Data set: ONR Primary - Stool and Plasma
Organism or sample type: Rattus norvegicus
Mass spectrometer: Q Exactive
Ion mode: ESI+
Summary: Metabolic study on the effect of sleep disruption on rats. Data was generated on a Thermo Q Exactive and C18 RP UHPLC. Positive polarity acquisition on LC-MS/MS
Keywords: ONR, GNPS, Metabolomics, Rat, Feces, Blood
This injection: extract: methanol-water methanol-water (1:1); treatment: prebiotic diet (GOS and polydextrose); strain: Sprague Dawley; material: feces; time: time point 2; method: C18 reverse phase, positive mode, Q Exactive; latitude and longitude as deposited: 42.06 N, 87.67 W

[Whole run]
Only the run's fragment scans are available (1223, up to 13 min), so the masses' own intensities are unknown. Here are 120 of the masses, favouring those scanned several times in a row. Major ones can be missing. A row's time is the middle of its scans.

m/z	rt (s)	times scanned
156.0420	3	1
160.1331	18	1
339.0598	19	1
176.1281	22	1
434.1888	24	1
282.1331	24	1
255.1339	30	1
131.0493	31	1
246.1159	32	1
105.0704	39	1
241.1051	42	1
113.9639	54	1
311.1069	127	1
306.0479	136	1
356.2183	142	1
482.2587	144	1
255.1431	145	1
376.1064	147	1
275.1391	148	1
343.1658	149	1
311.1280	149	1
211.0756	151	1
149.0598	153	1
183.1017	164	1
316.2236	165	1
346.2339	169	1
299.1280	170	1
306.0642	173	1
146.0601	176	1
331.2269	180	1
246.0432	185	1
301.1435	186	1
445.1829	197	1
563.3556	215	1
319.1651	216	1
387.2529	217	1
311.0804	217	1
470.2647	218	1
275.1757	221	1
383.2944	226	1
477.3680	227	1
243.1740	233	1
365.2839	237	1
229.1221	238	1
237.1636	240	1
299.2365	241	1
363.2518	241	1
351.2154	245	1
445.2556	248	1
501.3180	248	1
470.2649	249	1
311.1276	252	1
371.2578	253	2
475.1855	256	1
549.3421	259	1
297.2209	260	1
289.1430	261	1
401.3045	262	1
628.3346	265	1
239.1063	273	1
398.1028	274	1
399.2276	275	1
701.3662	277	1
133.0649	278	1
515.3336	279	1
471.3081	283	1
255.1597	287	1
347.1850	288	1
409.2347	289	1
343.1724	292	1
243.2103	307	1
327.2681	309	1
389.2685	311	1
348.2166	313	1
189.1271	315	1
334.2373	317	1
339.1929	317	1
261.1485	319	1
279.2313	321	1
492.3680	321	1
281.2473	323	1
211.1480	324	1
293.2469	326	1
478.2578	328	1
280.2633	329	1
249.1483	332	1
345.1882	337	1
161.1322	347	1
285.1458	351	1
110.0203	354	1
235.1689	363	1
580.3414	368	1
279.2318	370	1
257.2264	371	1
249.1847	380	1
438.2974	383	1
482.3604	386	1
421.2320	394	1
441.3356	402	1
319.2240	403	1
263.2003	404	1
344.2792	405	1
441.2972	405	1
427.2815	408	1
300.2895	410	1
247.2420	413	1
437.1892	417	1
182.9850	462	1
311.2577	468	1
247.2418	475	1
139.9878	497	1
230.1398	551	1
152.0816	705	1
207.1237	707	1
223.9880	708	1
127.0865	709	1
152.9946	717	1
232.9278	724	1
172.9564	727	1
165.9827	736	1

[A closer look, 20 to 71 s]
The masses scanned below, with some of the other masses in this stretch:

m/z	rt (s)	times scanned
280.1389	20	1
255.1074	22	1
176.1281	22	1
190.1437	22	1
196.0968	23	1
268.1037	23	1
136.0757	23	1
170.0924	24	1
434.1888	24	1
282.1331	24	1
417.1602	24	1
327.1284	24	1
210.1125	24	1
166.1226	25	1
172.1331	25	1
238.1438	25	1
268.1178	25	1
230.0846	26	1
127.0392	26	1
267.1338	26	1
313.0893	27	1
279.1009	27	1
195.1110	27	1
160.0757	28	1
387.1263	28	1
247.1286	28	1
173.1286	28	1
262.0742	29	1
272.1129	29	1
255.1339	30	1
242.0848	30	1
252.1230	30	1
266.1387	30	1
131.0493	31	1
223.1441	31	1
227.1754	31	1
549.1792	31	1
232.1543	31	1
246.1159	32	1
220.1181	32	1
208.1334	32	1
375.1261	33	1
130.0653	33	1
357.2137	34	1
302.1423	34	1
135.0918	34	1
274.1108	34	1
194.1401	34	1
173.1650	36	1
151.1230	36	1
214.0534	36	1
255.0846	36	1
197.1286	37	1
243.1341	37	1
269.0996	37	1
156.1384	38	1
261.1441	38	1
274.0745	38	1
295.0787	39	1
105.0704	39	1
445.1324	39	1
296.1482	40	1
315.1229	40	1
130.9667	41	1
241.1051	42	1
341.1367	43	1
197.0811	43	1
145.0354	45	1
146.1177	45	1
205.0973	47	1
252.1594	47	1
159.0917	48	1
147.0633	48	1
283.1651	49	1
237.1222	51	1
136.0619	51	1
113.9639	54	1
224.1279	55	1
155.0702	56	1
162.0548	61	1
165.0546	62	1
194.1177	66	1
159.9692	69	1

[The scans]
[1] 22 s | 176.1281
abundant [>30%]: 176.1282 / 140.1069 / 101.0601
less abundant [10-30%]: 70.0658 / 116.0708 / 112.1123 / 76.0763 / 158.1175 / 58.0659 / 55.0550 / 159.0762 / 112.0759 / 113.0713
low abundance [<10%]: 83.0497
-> [M+H]+ of C8H17NO3; best candidate, uncertain: 5-(2-hydroxypropylamino)pentanoic acid, CC(O)CNCCCCC(=O)O.
Chance of each structure for C8H17NO3 [M+H]+:
5-(2-hydroxypropylamino)pentanoic acid, CC(O)CNCCCCC(=O)O: 0.61
5-(3-hydroxypropylamino)pentanoic acid, O=C(O)CCCCNCCCO: 0.09
other: 0.30
Peak assignments:
176.1282 = C8H18NO3+ (precursor)
158.1175 = C8H16NO2+ loss of H2O
140.1069 = C8H14NO+ loss of 2 H2O
116.0708 = C5H10NO2+ loss of C3H8O
112.1123 = C7H14N+ loss of CH2O2 + H2O
112.0759 = C6H10NO+
101.0601 = C5H9O2+ loss of C3H9NO
83.0497 = C5H7O+
76.0763 = C3H10NO+
70.0658 = C4H8N+
58.0659 = C3H8N+
55.0550 = C4H7+

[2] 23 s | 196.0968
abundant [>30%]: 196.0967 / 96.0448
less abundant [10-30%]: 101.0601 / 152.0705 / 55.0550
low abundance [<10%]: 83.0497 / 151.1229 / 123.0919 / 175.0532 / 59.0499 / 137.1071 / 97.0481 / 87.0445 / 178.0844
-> C10H14NO3+; most likely C10H13NO3 as [M+H]+. No structure assigned.
Chance of each structure for C10H13NO3 [M+H]+:
5-(4-oxo-1-pyridinyl)pentanoic acid, O=C(O)CCCCn1ccc(=O)cc1: 0.10
other: 0.90
Peak assignments:
196.0967 = C10H14NO3+ (precursor)
152.0705 = C8H10NO2+ loss of C2H4O
101.0601 = C5H9O2+ loss of C5H5NO
96.0448 = C5H6NO+
83.0497 = C5H7O+
59.0499 = C3H7O+
55.0550 = C4H7+

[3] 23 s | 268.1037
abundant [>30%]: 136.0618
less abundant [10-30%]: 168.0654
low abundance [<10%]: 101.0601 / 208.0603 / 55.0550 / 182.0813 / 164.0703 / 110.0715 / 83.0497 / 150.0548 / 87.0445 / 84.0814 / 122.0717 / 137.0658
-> [M+H]+ of C10H13N5O4, probably Adenosine, Nc1ncnc2c1ncn2C1OC(CO)C(O)C1O.
Chance of each structure for C10H13N5O4 [M+H]+:
Adenosine, Nc1ncnc2c1ncn2C1OC(CO)C(O)C1O: 0.70
other: 0.30
Peak assignments:
168.0654 = C8H10NO3+
136.0618 = C5H6N5+ protonated adenine
101.0601 = C5H9O2+
55.0550 = C4H7+

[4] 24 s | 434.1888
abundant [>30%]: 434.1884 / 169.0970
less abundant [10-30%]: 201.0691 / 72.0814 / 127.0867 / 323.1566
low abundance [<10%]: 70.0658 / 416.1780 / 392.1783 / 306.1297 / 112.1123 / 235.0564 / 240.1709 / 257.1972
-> C17H32N5O4S2+; most likely C17H31N5O4S2 as [M+H]+. No structure assigned.
Peak assignments:
434.1884 = C17H32N5O4S2+ (precursor)
416.1780 = C17H30N5O3S2+ loss of H2O
392.1783 = C15H30N5O3S2+ loss of C2H2O
323.1566 = C12H27N4O2S2+
257.1972 = C12H25N4O2+
240.1709 = C12H22N3O2+
201.0691 = C8H13N2O2S+
169.0970 = C8H13N2O2+
127.0867 = C6H11N2O+
112.1123 = C7H14N+
72.0814 = C4H10N+
70.0658 = C4H8N+

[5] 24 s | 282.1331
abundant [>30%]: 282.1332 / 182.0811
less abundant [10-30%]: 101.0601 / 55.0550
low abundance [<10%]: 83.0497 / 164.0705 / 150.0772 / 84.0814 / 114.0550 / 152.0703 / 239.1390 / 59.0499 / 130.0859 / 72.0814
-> Ion formula probably C14H20NO5+.
Peak assignments:
282.1332 = C14H20NO5+ (precursor)
182.0811 = C9H12NO3+
164.0705 = C9H10NO2+
152.0703 = C8H10NO2+
150.0772 = C5H12NO4+
130.0859 = C6H12NO2+
114.0550 = C5H8NO2+
101.0601 = C5H9O2+
84.0814 = C5H10N+
83.0497 = C5H7O+
72.0814 = C4H10N+
59.0499 = C3H7O+
55.0550 = C4H7+

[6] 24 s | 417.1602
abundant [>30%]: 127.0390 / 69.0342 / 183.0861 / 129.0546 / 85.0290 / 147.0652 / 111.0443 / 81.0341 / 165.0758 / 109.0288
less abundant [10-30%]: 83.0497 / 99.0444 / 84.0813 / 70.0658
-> By mass alone: 129.0546 C6H9O3+, 127.0390 C6H7O3+, 111.0443 C6H7O2+, 109.0288 C6H5O2+, 99.0444 C5H7O2+, 85.0290 C4H5O2+, 84.0813 C5H10N+, 83.0497 C5H7O+, 81.0341 C5H5O+, 70.0658 C4H8N+, 69.0342 C4H5O+. Formula: undetermined. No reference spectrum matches.

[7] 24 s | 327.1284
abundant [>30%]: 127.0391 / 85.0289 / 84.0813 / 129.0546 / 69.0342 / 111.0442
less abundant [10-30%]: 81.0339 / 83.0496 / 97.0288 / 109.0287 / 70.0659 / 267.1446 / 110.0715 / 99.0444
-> By mass alone: 129.0546 C6H9O3+, 127.0391 C6H7O3+, 111.0442 C6H7O2+, 110.0715 C5H8N3+, 109.0287 C6H5O2+, 99.0444 C5H7O2+, 97.0288 C5H5O2+, 85.0289 C4H5O2+, 84.0813 C5H10N+, 83.0496 C5H7O+, 81.0339 C5H5O+, 69.0342 C4H5O+. Formula: undetermined. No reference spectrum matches.

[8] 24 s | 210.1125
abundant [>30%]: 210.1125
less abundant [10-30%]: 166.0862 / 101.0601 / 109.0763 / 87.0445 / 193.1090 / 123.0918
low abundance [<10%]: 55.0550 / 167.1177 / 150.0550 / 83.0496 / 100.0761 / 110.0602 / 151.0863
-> C11H16NO3+; most likely C11H15NO3 as [M+H]+. No structure assigned.
Peak assignments:
210.1125 = C11H16NO3+ (precursor)
166.0862 = C9H12NO2+ loss of C2H4O
150.0550 = C8H8NO2+ loss of C3H8O
110.0602 = C6H8NO+
101.0601 = C5H9O2+
100.0761 = C5H10NO+
87.0445 = C4H7O2+
83.0496 = C5H7O+
55.0550 = C4H7+

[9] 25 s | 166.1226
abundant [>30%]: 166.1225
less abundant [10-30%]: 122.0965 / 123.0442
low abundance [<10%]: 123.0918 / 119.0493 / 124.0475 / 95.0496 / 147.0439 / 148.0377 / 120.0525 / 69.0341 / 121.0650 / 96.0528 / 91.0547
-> Ion formula C10H16NO+; adduct and structure open.

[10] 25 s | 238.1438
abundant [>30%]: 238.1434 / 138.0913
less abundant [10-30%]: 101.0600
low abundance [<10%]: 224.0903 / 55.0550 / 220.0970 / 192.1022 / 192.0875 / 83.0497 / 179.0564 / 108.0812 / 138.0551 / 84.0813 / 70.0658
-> Ion formula C13H20NO3+; adduct and structure open. A better scan would help confirm this.
Chance of each structure for C13H19NO3 [M+H]+:
7-Angelylretronecine, CC=C(C)C(=O)OC1CCN2CC=C(CO)C12: 0.34
CC=C(C)C(=O)OCC1=CCN2CCC(O)C12: 0.07
CC=C(C)C(=O)OCC1=CCN2CC(O)CC12: 0.05
CC=C(C)C(=O)OC1CC2C(CO)=CCN2C1: 0.04
other: 0.50
Peak assignments:
238.1434 = C13H20NO3+ (precursor)
192.1022 = C11H14NO2+ loss of C2H6O
138.0913 = C8H12NO+
138.0551 = C7H8NO2+
108.0812 = C7H10N+
101.0600 = C5H9O2+
84.0813 = C5H10N+
83.0497 = C5H7O+
70.0658 = C4H8N+
55.0550 = C4H7+

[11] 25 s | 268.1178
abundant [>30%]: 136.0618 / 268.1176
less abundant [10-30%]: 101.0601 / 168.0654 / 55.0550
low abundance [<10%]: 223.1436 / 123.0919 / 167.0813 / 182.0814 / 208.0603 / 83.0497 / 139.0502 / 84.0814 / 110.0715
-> Ion formula probably C13H18NO5+. This spectrum alone may not be enough to confirm it.

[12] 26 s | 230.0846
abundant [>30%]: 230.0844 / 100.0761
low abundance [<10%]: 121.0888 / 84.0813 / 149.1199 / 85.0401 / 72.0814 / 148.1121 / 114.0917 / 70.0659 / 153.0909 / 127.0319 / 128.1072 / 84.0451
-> Ion formula probably C10H16NO3S+. This spectrum alone may not be enough to confirm it.
Chance of each structure for C10H15NO3S [M+H]+:
Cc1cccc(C)c1NCCS(=O)(=O)O (in silico): 0.07
Cc1ccc(N(C)CCS(=O)(=O)O)cc1 (in silico): 0.04
other: 0.89
Peak assignments:
230.0844 = C10H16NO3S+ (precursor)
153.0909 = C9H13O2+ loss of CH3NOS
149.1199 = C10H15N+•
148.1121 = C10H14N+ loss of H2O3S
128.1072 = C7H14NO+
121.0888 = C8H11N+•
114.0917 = C6H12NO+
100.0761 = C5H10NO+
84.0813 = C5H10N+
84.0451 = C4H6NO+
72.0814 = C4H10N+
70.0659 = C4H8N+

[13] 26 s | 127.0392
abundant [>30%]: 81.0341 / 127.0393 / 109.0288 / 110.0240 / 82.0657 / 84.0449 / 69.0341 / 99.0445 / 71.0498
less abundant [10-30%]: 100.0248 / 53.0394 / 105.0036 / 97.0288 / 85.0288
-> Precursor loses H2O to 109.0288, CO to 99.0445, CH2O2 to 81.0341, C2H2O3 to 53.0394. By mass alone: 109.0288 C6H5O2+, 99.0445 C5H7O2+, 97.0288 C5H5O2+, 85.0288 C4H5O2+, 81.0341 C5H5O+, 71.0498 C4H7O+, 69.0341 C4H5O+. Formula: undetermined. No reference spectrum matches.

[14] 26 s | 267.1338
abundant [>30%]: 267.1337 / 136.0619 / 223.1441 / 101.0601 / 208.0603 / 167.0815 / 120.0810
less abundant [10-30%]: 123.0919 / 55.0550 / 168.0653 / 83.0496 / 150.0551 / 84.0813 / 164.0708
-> Ion formula probably C13H19N2O4+. A better scan would help confirm this.
Peak assignments:
267.1337 = C13H19N2O4+ (precursor)
223.1441 = C12H19N2O2+ loss of CO2
208.0603 = C10H10NO4+ loss of C3H9N
168.0653 = C8H10NO3+ loss of C5H9NO
167.0815 = C8H11N2O2+
164.0708 = C9H10NO2+
150.0551 = C8H8NO2+
123.0919 = C7H11N2+
120.0810 = C8H10N+
101.0601 = C5H9O2+
84.0813 = C5H10N+
83.0496 = C5H7O+
55.0550 = C4H7+

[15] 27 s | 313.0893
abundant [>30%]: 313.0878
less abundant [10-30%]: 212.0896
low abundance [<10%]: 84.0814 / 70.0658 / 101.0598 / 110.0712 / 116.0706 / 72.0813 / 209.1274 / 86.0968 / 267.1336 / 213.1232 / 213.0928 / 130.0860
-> By mass alone: 116.0706 C5H10NO2+, 110.0712 C5H8N3+, 101.0598 C5H9O2+, 86.0968 C5H12N+, 84.0814 C5H10N+, 72.0813 C4H10N+, 70.0658 C4H8N+. Formula: undetermined. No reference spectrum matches.

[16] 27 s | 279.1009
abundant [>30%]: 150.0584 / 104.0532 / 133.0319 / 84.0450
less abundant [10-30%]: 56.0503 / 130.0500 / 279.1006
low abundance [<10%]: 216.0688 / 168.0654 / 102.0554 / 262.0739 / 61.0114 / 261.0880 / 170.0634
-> C10H18N2O5S, seen as [M+H]+. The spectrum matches gamma-Glutamylmethionine, CSCCC(NC(=O)CCC(N)C(=O)O)C(=O)O (MSI level 2).
Peak assignments:
279.1006 = C10H19N2O5S+ (precursor)
262.0739 = C10H16NO5S+ loss of NH3
216.0688 = C9H14NO3S+ loss of CH5NO2
170.0634 = C8H12NOS+
168.0654 = C8H10NO3+
150.0584 = C5H12NO2S+
133.0319 = C5H9O2S+
130.0500 = C5H8NO3+
104.0532 = C4H10NS+
102.0554 = C4H8NO2+
84.0450 = C4H6NO+
61.0114 = C2H5S+
56.0503 = C3H6N+

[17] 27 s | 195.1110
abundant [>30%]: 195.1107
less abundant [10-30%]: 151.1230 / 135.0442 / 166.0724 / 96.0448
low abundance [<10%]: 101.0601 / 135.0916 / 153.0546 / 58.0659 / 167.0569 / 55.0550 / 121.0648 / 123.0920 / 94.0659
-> C8H16N2NaO2+; most likely C8H16N2O2 as [M+Na]+. No structure assigned. Another ion of the same compound would help confirm this.
Peak assignments:
195.1107 = C8H16N2NaO2+ (precursor)
135.0916 = C8H11N2+
123.0920 = C7H11N2+
121.0648 = C8H9O+
101.0601 = C5H9O2+ loss of C3H7N2Na
96.0448 = C5H6NO+
94.0659 = C6H8N+
58.0659 = C3H8N+
55.0550 = C4H7+

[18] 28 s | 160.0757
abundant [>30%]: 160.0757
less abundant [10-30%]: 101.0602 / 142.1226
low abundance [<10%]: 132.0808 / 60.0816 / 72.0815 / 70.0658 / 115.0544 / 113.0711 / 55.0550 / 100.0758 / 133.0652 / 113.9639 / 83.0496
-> C10H10NO+; most likely C10H9NO as [M+H]+. No structure assigned.

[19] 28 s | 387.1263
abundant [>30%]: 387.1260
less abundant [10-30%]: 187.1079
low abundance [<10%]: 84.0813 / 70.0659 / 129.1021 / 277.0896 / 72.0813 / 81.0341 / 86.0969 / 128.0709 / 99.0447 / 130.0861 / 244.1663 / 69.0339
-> By mass alone: 130.0861 C6H12NO2+, 129.1021 C6H13N2O+, 128.0709 C6H10NO2+, 99.0447 C5H7O2+, 86.0969 C5H12N+, 84.0813 C5H10N+, 81.0341 C5H5O+, 72.0813 C4H10N+, 69.0339 C4H5O+. Formula: undetermined. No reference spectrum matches.

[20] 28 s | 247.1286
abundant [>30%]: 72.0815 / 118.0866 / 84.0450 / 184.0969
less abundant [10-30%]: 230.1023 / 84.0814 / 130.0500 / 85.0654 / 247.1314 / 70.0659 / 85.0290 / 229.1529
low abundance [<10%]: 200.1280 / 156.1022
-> [M+H]+ of C10H18N2O5; best candidate, uncertain: gamma-glutamylvaline, CC(C)C(NC(=O)CCC(N)C(=O)O)C(=O)O. Likely class: Carboxylic acids and derivatives.
Chance of each structure for C10H18N2O5 [M+H]+:
gamma-glutamylvaline, CC(C)C(NC(=O)CCC(N)C(=O)O)C(=O)O: 0.67
2-amino-5-[[(1S)-1-carboxybutyl]amino]-5-oxopentanoic acid, CCCC(NC(=O)CCC(N)C(=O)O)C(=O)O: 0.04
other: 0.29
Peak assignments:
247.1314 = C10H19N2O5+ (precursor)
230.1023 = C10H16NO5+ loss of NH3
184.0969 = C9H14NO3+ loss of CH5NO2
156.1022 = C8H14NO2+ loss of C2H5NO3
130.0500 = C5H8NO3+
118.0866 = C5H12NO2+
85.0654 = C5H9O+
85.0290 = C4H5O2+
84.0814 = C5H10N+
84.0450 = C4H6NO+
72.0815 = C4H10N+
70.0659 = C4H8N+

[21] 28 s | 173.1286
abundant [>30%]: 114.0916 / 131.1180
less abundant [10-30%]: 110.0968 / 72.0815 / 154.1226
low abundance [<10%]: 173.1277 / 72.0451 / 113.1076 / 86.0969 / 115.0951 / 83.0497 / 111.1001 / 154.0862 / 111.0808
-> Elutes with scan 17, and the two masses fit one molecule, C8H16N2O2, as [M+Na]+ there and [M+H]+ here. C8H16N2O2, seen as [M+H]+. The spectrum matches N-(4-acetamidobutyl)acetamide, CC(=O)NCCCCNC(C)=O (MSI level 2). Regioisomers cannot be ruled out by MS2.
Peak assignments:
173.1277 = C8H17N2O2+ (precursor)
131.1180 = C6H15N2O+ loss of C2H2O
114.0916 = C6H12NO+ loss of C2H5NO
113.1076 = C6H13N2+ loss of C2H4O2
110.0968 = C7H12N+ loss of CH5NO2
86.0969 = C5H12N+ loss of C3H5NO2
83.0497 = C5H7O+ loss of C3H10N2O
72.0815 = C4H10N+
72.0451 = C3H6NO+

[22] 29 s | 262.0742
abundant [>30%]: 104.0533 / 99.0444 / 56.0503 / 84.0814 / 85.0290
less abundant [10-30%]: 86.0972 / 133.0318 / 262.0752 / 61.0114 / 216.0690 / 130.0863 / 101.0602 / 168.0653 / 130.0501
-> Comes out with scan 16, and together they fit one molecule, C10H18N2O5S, as [M+H]+ there and [M+H-NH3]+ here. That would make the ion C10H16NO5S+.
Chance of each structure for C10H15NO5S [M+H]+:
CSCCC(NC(=O)C=C(C)C(=O)O)C(=O)O (in silico): 0.05
CSCCC(NC(=O)C=CCC(=O)O)C(=O)O (in silico): 0.05
other: 0.90
Peak assignments:
262.0752 = C10H16NO5S+ (precursor)
216.0690 = C9H14NO3S+ loss of CH2O2
168.0653 = C8H10NO3+ loss of C2H6O2S
133.0318 = C5H9O2S+
130.0863 = C6H12NO2+
130.0501 = C5H8NO3+
104.0533 = C4H10NS+
101.0602 = C5H9O2+
99.0444 = C5H7O2+
86.0972 = C5H12N+
85.0290 = C4H5O2+
84.0814 = C5H10N+
61.0114 = C2H5S+
56.0503 = C3H6N+

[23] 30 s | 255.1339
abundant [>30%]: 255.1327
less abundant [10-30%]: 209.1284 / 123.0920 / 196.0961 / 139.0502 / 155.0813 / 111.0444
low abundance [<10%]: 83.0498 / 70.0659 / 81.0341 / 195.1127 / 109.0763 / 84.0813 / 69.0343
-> Precursor loses CH2O2 to 209.1284, C2H4O2 to 195.1127, C5H8O4 to 123.0920, C6H10O4 to 109.0763. By mass alone: 139.0502 C6H7N2O2+, 123.0920 C7H11N2+, 111.0444 C6H7O2+, 109.0763 C6H9N2+, 84.0813 C5H10N+, 83.0498 C5H7O+, 81.0341 C5H5O+. Formula: undetermined. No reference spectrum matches.

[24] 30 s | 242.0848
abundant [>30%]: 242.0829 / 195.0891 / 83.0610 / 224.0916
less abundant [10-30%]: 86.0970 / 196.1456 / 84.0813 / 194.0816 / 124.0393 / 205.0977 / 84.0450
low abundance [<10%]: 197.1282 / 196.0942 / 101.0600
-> Precursor loses CH4S to 194.0816. By mass alone: 124.0393 C6H6NO2+, 101.0600 C5H9O2+, 86.0970 C5H12N+, 84.0813 C5H10N+, 84.0450 C4H6NO+. Formula: undetermined. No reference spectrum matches.

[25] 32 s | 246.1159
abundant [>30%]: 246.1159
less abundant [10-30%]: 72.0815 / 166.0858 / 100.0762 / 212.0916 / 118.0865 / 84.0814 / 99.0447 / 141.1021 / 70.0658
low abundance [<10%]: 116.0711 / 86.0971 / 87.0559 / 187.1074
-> By mass alone: 118.0865 C5H12NO2+, 116.0711 C5H10NO2+, 100.0762 C5H10NO+, 99.0447 C5H7O2+, 86.0971 C5H12N+, 84.0814 C5H10N+, 72.0815 C4H10N+, 70.0658 C4H8N+. Formula: undetermined. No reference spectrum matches.

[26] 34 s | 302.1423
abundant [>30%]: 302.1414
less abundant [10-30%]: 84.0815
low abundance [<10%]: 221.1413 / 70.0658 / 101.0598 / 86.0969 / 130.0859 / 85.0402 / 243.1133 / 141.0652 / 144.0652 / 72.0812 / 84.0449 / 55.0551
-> By mass alone: 144.0652 C6H10NO3+, 101.0598 C5H9O2+, 86.0969 C5H12N+, 85.0402 C3H5N2O+, 84.0815 C5H10N+, 84.0449 C4H6NO+, 72.0812 C4H10N+, 70.0658 C4H8N+. Tentative formulas, best first: C14H24NO4S+, score 0.31. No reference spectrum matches.

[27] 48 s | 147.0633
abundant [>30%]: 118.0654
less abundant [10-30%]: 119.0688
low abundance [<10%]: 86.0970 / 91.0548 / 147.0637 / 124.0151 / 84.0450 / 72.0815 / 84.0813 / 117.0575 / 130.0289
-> Formula: undetermined. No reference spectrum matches.

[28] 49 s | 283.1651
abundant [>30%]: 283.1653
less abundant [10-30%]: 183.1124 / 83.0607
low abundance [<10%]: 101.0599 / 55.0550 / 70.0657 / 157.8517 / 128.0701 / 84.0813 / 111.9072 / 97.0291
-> Ion formula probably C14H23N2O4+.
Chance of each structure for C14H23N2O4 [M]+:
Cc1n(CCCCC(=O)O)cc[n+]1CCCCC(=O)O (in silico): 0.16
other: 0.84
Peak assignments:
283.1653 = C14H23N2O4+ (precursor)
183.1124 = C9H15N2O2+
128.0701 = C6H10NO2+
101.0599 = C5H9O2+
97.0291 = C5H5O2+
84.0813 = C5H10N+
83.0607 = C4H7N2+
70.0657 = C4H8N+
55.0550 = C4H7+

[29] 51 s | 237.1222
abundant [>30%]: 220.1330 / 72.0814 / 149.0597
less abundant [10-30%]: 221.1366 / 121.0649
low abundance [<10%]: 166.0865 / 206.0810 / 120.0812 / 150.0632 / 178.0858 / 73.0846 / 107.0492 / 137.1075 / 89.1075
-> C12H17N2O3+; most likely C12H16N2O3 as [M+H]+. No structure assigned.
Chance of each structure for C12H16N2O3 [M+H]+:
Ala-phe, CC(N)C(=O)NC(Cc1ccccc1)C(=O)O: 0.16
beta-Ala-Phe, NCCC(=O)NC(Cc1ccccc1)C(=O)O: 0.10
2-[[2-(methylamino)acetyl]amino]-3-phenylpropanoic acid, CNCC(=O)NC(Cc1ccccc1)C(=O)O (in silico): 0.03
other: 0.71
Peak assignments:
206.0810 = C11H12NO3+ loss of CH5N
178.0858 = C10H12NO2+ loss of C2H5NO
166.0865 = C9H12NO2+ loss of C3H5NO
149.0597 = C9H9O2+ loss of C3H8N2O
121.0649 = C8H9O+
120.0812 = C8H10N+
72.0814 = C4H10N+

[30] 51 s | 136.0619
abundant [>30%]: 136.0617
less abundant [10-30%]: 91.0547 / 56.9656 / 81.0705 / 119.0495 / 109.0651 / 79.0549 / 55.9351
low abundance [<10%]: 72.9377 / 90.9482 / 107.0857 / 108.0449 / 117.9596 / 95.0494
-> Ion formula probably C5H6N5+. A better scan would help confirm this.

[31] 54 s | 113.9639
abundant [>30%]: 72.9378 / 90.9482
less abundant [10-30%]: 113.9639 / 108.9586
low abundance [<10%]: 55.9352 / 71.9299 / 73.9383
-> Likely iron adduct ion: FeC2H4NO+.

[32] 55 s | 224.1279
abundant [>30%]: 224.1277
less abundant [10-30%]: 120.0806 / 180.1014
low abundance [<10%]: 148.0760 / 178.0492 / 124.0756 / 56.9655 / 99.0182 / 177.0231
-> Ion formula probably C12H18NO3+.
Peak assignments:
224.1277 = C12H18NO3+ (precursor)
180.1014 = C10H14NO2+ loss of C2H4O
148.0760 = C9H10NO+ loss of C3H8O2
124.0756 = C7H10NO+
120.0806 = C8H10N+

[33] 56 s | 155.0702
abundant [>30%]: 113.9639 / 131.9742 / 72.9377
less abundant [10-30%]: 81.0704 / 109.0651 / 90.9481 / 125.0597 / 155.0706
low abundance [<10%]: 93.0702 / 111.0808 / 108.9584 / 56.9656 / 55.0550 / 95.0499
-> Ion formula C8H11O3+; adduct and structure open. Much of the strong signal is not assigned to this ion.

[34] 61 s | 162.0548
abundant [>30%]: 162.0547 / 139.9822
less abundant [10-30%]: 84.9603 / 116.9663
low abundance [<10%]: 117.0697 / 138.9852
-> Ion formula probably C9H8NO2+.

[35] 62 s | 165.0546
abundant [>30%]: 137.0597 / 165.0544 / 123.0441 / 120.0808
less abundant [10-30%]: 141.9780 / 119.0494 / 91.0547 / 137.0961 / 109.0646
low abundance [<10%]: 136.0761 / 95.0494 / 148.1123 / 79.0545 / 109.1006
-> Precursor loses CO to 137.0597, C2H2O to 123.0441, CH2O2 to 119.0494, C2H2O3 to 91.0547. By mass alone: 123.0441 C7H7O2+, 109.0646 C7H9O+, 95.0494 C6H7O+, 91.0547 C7H7+, 79.0545 C6H7+. Formula: undetermined. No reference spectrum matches.

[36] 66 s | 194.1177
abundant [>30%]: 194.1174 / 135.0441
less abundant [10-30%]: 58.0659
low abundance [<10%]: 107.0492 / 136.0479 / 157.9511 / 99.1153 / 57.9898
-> [M]+ of C11H16NO2; best candidate, uncertain: (4-carboxyphenyl)methyl-trimethylazanium, C[N+](C)(C)Cc1ccc(C(=O)O)cc1.
Chance of each structure for C11H16NO2 [M]+:
(4-carboxyphenyl)methyl-trimethylazanium, C[N+](C)(C)Cc1ccc(C(=O)O)cc1: 0.58
(3-carboxyphenyl)methyl-trimethylazanium, C[N+](C)(C)Cc1cccc(C(=O)O)c1: 0.06
other: 0.36
Peak assignments:
194.1174 = C11H16NO2+ (precursor)
135.0441 = C8H7O2+ loss of C3H9N
107.0492 = C7H7O+ loss of C4H9NO
58.0659 = C3H8N+

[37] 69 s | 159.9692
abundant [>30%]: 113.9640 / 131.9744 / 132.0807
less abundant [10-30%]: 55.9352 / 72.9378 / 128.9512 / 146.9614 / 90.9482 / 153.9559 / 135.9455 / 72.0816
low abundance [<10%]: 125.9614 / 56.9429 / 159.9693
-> Reads as inorganic or metal-containing ion.

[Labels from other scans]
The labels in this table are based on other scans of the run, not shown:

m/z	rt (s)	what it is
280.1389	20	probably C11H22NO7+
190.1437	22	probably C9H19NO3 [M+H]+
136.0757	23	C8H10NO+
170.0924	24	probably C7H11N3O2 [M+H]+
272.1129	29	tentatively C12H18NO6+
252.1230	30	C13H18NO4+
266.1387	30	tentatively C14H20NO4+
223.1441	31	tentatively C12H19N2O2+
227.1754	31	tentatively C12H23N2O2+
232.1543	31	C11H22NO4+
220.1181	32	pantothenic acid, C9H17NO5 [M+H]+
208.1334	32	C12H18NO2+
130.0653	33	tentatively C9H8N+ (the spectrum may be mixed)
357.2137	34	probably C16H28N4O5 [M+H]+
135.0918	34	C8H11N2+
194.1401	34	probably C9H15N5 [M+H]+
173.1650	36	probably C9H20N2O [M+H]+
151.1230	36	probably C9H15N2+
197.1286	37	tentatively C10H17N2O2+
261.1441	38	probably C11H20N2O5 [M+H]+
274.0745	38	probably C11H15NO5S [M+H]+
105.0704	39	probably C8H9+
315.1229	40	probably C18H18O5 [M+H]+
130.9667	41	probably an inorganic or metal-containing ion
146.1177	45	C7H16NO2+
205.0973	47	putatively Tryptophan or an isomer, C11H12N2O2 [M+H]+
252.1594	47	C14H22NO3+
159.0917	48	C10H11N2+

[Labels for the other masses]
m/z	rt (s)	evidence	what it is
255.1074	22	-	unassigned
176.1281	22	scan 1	tentatively 5-(2-hydroxypropylamino)pentanoic acid, C8H17NO3 [M+H]+
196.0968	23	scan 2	probably C10H13NO3 [M+H]+
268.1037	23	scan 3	likely Adenosine, C10H13N5O4 [M+H]+
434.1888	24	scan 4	probably C17H31N5O4S2 [M+H]+
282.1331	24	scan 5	tentatively C14H20NO5+
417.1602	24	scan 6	unassigned
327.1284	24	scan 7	unassigned
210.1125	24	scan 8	probably C11H15NO3 [M+H]+
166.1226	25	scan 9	probably C10H16NO+
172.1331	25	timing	probably [M+H-H2O]+ of the molecule that gives 190.1437 (C9H19NO3)
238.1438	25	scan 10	probably C13H20NO3+
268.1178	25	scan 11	tentatively C13H18NO5+
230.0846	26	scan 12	tentatively C10H16NO3S+
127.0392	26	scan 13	unassigned
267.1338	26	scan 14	tentatively C13H19N2O4+
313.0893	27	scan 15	unassigned
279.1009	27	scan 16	putatively gamma-Glutamylmethionine, C10H18N2O5S [M+H]+
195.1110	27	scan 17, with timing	probably [M+Na]+ of the molecule that gives 173.1286 (putatively N-(4-acetamidobutyl)acetamide)
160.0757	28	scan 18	probably C10H9NO [M+H]+
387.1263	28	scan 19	unassigned
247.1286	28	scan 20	tentatively gamma-glutamylvaline, C10H18N2O5 [M+H]+
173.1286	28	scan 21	putatively N-(4-acetamidobutyl)acetamide, C8H16N2O2 [M+H]+
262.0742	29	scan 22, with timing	probably [M+H-NH3]+ of the molecule that gives 279.1009 (putatively gamma-Glutamylmethionine)
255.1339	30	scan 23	unassigned
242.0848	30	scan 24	unassigned
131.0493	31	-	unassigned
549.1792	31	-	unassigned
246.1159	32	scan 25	unassigned
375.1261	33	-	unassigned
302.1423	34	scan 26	unassigned
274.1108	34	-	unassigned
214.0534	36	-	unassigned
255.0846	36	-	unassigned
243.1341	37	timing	probably [M+H-H2O]+ of the molecule that gives 261.1441 (C11H20N2O5)
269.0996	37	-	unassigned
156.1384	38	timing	probably [M+H-NH3]+ of the molecule that gives 173.1650 (C9H20N2O)
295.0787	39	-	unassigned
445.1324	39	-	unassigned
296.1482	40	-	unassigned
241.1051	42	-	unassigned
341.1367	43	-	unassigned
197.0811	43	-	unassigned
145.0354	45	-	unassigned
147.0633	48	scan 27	unassigned
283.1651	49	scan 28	tentatively C14H23N2O4+
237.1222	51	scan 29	probably C12H16N2O3 [M+H]+
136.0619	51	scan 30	tentatively C5H6N5+
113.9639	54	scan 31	probably an iron adduct ion
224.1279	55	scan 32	tentatively C12H18NO3+
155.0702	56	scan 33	probably C8H11O3+ (the spectrum may be mixed)
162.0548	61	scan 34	tentatively C9H8NO2+
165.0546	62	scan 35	unassigned
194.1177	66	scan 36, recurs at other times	tentatively (4-carboxyphenyl)methyl-trimethylazanium, C11H16NO2 [M]+, usually a lab contaminant (perhaps background, or a peak's tail)
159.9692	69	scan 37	probably an inorganic or metal-containing ion

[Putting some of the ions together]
- At 22 s, 2 masses probably come from one molecule, C9H19NO3: 190.1437 [M+H]+ and 172.1331 [M+H-H2O]+.
- At 27 s, 2 masses probably come from one molecule, putatively gamma-Glutamylmethionine (C10H18N2O5S): 279.1009 [M+H]+ and 262.0742 [M+H-NH3]+.
- At 28 s, 2 masses probably come from one molecule, putatively N-(4-acetamidobutyl)acetamide (C8H16N2O2): 173.1286 [M+H]+ and 195.1110 [M+Na]+.
- At 36 s, 2 masses probably come from one molecule, C9H20N2O: 173.1650 [M+H]+ and 156.1384 [M+H-NH3]+.
- At 38 s, 2 masses probably come from one molecule, C11H20N2O5: 261.1441 [M+H]+ and 243.1341 [M+H-H2O]+.